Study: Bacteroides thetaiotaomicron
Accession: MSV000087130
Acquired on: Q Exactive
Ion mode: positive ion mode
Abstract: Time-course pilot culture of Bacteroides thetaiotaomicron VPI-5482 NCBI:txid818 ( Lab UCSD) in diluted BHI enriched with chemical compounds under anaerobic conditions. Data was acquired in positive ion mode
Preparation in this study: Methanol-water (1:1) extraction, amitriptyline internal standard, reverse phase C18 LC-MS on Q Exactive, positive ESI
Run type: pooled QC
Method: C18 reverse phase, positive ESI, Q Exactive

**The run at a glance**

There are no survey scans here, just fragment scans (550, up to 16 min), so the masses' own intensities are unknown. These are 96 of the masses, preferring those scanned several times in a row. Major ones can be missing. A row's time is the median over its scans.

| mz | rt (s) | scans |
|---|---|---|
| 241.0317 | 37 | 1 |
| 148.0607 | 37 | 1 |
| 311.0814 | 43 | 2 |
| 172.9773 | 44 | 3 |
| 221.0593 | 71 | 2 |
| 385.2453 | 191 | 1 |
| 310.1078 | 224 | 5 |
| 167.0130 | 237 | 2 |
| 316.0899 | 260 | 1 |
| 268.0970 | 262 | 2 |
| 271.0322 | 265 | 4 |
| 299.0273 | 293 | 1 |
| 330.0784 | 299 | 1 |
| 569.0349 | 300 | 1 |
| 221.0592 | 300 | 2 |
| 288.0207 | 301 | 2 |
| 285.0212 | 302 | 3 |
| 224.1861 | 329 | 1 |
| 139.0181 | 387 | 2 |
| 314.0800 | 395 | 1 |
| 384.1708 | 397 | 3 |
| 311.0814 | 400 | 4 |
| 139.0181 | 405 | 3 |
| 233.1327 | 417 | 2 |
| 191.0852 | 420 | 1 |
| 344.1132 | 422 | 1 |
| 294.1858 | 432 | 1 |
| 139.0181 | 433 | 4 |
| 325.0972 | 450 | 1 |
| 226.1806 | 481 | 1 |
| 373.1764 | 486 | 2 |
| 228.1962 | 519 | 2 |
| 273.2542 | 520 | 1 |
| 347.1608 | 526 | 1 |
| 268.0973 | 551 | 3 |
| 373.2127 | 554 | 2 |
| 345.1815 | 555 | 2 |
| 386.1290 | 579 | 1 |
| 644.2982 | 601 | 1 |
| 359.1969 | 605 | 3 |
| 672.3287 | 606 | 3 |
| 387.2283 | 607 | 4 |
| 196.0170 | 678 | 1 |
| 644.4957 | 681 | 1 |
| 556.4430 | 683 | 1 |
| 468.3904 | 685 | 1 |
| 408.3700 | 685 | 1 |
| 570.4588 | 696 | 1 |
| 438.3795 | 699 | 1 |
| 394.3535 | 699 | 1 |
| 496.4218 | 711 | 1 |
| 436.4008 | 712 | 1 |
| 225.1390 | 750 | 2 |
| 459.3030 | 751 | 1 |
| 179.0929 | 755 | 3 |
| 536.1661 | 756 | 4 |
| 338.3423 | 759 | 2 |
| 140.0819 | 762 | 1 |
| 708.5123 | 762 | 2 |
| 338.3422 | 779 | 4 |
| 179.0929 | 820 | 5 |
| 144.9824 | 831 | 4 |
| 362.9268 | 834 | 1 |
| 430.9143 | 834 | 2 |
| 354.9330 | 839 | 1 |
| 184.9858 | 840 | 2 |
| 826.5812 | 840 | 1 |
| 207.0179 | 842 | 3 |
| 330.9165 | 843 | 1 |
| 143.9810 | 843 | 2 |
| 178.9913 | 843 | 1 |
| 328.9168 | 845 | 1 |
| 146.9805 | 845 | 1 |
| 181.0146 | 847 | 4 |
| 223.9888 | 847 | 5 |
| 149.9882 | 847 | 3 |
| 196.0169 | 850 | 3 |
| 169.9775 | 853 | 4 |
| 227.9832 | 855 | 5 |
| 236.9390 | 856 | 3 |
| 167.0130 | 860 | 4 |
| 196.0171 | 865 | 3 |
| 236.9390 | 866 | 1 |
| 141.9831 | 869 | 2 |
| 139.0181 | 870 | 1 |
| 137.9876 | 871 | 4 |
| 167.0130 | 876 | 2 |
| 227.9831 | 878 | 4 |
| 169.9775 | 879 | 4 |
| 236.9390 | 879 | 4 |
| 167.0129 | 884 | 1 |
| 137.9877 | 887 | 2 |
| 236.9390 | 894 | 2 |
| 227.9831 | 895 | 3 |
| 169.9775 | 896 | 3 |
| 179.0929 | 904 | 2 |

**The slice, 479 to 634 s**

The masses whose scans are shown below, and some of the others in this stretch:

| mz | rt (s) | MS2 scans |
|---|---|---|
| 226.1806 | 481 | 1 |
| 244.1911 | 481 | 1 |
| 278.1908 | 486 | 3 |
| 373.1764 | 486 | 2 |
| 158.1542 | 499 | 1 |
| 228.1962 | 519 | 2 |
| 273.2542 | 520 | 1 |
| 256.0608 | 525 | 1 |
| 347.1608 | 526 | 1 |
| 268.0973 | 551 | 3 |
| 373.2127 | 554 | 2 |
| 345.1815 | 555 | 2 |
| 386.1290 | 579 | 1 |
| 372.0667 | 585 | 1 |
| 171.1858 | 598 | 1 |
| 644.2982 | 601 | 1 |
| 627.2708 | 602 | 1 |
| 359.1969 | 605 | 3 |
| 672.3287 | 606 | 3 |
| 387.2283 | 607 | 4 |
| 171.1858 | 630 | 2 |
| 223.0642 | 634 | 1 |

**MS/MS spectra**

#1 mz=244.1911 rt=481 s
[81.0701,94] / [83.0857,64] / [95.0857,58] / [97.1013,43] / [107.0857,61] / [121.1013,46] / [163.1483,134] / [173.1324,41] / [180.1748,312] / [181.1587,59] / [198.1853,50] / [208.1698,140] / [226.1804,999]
Ion C13H26NO3+, likely [M+H]+ of C13H25NO3; structure open. Likely class: Fatty Acyls.
Fragment ions: 226.1804 C13H24NO2+ loss of H2O; 208.1698 C13H22NO+ loss of 2 H2O; 198.1853 C12H24NO+ loss of CH2O2; 181.1587 C12H21O+ loss of CH5NO2; 180.1748 C12H22N+ loss of CH2O2 + H2O; 173.1324 C13H17+; 163.1483 C12H19+; 121.1013 C9H13+; 107.0857 C8H11+; 97.1013 C7H13+ loss of C6H13NO3; 95.0857 C7H11+ loss of C6H15NO3; 83.0857 C6H11+ loss of C7H15NO3; 81.0701 C6H9+ loss of C7H17NO3
Structure candidates for C13H25NO3 [M+H]+, most likely first: 13-amino-13-oxotridecanoic acid, NC(=O)CCCCCCCCCCCC(=O)O (in silico): 0.21; something else: 0.79

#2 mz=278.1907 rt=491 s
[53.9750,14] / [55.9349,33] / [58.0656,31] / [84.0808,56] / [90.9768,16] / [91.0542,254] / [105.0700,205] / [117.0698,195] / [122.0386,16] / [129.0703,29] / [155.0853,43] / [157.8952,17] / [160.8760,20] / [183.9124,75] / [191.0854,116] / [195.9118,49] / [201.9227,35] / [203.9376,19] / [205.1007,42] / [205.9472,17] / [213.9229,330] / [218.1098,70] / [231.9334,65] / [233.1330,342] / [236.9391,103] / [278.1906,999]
Ion formula C20H24N+; adduct and structure open. Likely class: Dibenzocycloheptenes.
Fragment ions: 278.1906 precursor; 233.1330 C18H17+ loss of C2H7N; 218.1098 C17H14+•; 205.1007 C16H13+ loss of C4H11N; 191.0854 C15H11+ loss of C5H13N; 155.0853 C12H11+ loss of C8H13N; 129.0703 C10H9+ loss of C10H15N; 117.0698 C9H9+ loss of C11H15N; 105.0700 C8H9+ loss of C12H15N; 91.0542 C7H7+ loss of C13H17N; 84.0808 C5H10N+ loss of C15H14; 58.0656 C3H8N+

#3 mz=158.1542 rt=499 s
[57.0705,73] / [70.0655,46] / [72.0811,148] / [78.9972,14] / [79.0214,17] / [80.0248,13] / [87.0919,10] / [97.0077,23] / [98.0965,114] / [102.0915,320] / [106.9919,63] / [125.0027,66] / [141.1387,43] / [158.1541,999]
Ion C9H20NO+, likely [M+H]+ of C9H19NO; structure open.
Fragment ions: 158.1541 precursor; 102.0915 C5H12NO+ loss of C4H8; 98.0965 C6H12N+ loss of C3H8O; 72.0811 C4H10N+ loss of C5H10O; 70.0655 C4H8N+ loss of C5H12O; 57.0705 C4H9+ loss of C5H11NO
Structure candidates for C9H19NO [M+H]+, most likely first: N,N-dibutylformamide, CCCCN(C=O)CCCC: 0.14; 3-methyl-N-(2-methylpropyl)butanamide, CC(C)CNC(=O)CC(C)C: 0.04; something else: 0.82

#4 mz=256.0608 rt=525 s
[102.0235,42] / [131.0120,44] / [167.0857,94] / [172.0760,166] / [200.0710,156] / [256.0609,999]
Ion formula C14H10NO4+; adduct and structure open.
Fragment ions: 256.0609 precursor; 200.0710 C12H10NO2+ loss of C2O2; 172.0760 C11H10NO+ loss of C3O3
Structure candidates for C14H9NO4 [M+H]+, most likely first: 4-(3,5-dihydroxyphenyl)-1H-indole-2,3-dione, O=C1Nc2cccc(-c3cc(O)cc(O)c3)c2C1=O: 0.08; 5,7-dihydroxy-3-pyridin-3-ylchromen-2-one, O=c1oc2cc(O)cc(O)c2cc1-c1cccnc1: 0.05; something else: 0.87

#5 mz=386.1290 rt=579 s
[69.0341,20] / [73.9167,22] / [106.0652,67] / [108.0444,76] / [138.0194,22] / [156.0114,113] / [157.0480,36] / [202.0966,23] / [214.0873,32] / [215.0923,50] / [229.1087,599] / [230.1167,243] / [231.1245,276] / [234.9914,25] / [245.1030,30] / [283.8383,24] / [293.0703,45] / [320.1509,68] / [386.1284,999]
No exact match. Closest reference: Sulfapyrazole, Cc1cc(NS(=O)(=O)c2ccc(N)cc2)n(-c2ccccc2)n1 ([M+H]+ 329.1067), shifted by +57.0215 (+C2H3NO). Likely C18H19N5O3S, observed as [M+H]+. The link is tentative.
Fragment ions: 386.1284 precursor; 293.0703 C12H13N4O3S+ loss of C6H7N; 231.1245 C12H15N4O+ loss of C6H5NO2S; 230.1167 C12H14N4O+•; 229.1087 C12H13N4O+ loss of C6H7NO2S; 215.0923 C11H11N4O+ loss of C7H9NO2S; 156.0114 C6H6NO2S+; 108.0444 C6H6NO+; 106.0652 C7H8N+

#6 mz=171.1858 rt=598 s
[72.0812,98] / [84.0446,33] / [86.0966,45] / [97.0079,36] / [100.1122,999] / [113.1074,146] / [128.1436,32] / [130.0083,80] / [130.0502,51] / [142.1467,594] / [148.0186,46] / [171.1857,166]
Ion C10H23N2+, likely [M+H]+ of C10H22N2; structure open.
Fragment ions: 171.1857 precursor; 113.1074 C6H13N2+ loss of C4H10; 100.1122 C6H14N+ loss of C4H9N; 86.0966 C5H12N+ loss of C5H11N; 72.0812 C4H10N+ loss of C6H13N
Structure candidates for C10H22N2 [M+H]+, most likely first: N,N,N',N'-tetraethylethene-1,2-diamine, CCN(C=CN(CC)CC)CC: 0.17; something else: 0.83

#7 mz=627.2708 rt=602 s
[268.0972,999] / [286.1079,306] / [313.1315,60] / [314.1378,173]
Ion formula C36H39N2O8+; adduct and structure open. Likely class: Coumarins and derivatives.
Fragment ions: 286.1079 C16H16NO4+; 268.0972 C16H14NO3+

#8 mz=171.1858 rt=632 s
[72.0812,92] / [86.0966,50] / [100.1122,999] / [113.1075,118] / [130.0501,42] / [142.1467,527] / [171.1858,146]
Ion C10H23N2+, likely [M+H]+ of C10H22N2; structure open.
Fragment ions: 171.1858 precursor; 113.1075 C6H13N2+ loss of C4H10; 100.1122 C6H14N+ loss of C4H9N; 86.0966 C5H12N+ loss of C5H11N; 72.0812 C4H10N+ loss of C6H13N
Structure candidates for C10H22N2 [M+H]+, most likely first: N,N,N',N'-tetraethylethene-1,2-diamine, CCN(C=CN(CC)CC)CC: 0.17; something else: 0.83

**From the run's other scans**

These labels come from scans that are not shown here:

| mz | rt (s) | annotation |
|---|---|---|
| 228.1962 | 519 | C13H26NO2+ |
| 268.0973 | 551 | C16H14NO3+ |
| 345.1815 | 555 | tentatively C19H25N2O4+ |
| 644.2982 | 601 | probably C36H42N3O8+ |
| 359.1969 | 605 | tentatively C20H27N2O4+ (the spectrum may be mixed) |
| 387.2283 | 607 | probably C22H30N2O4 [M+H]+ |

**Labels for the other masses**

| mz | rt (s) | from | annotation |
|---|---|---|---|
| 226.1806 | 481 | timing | probably [M+H-H2O]+ of the molecule that gives 244.1911 (C13H25NO3) |
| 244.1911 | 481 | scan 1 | probably C13H25NO3 [M+H]+ |
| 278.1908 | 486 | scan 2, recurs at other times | C20H24N+ (perhaps background, or a peak's tail) |
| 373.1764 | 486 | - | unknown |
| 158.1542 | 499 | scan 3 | probably C9H19NO [M+H]+ |
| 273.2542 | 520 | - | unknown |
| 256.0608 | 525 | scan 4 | C14H10NO4+ |
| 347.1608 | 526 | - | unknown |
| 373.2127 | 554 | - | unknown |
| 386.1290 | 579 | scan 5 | probably C18H19N5O3S [M+H]+ |
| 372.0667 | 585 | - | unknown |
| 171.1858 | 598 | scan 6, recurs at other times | probably C10H22N2 [M+H]+ (perhaps background, or a peak's tail) |
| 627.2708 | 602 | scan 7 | C36H39N2O8+ |
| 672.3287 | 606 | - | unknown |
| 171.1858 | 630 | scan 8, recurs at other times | probably C10H22N2 [M+H]+ (perhaps background, or a peak's tail) |
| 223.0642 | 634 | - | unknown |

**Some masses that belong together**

- At 481 s, 2 masses probably come from one molecule, C13H25NO3: 244.1911 [M+H]+ and 226.1806 [M+H-H2O]+.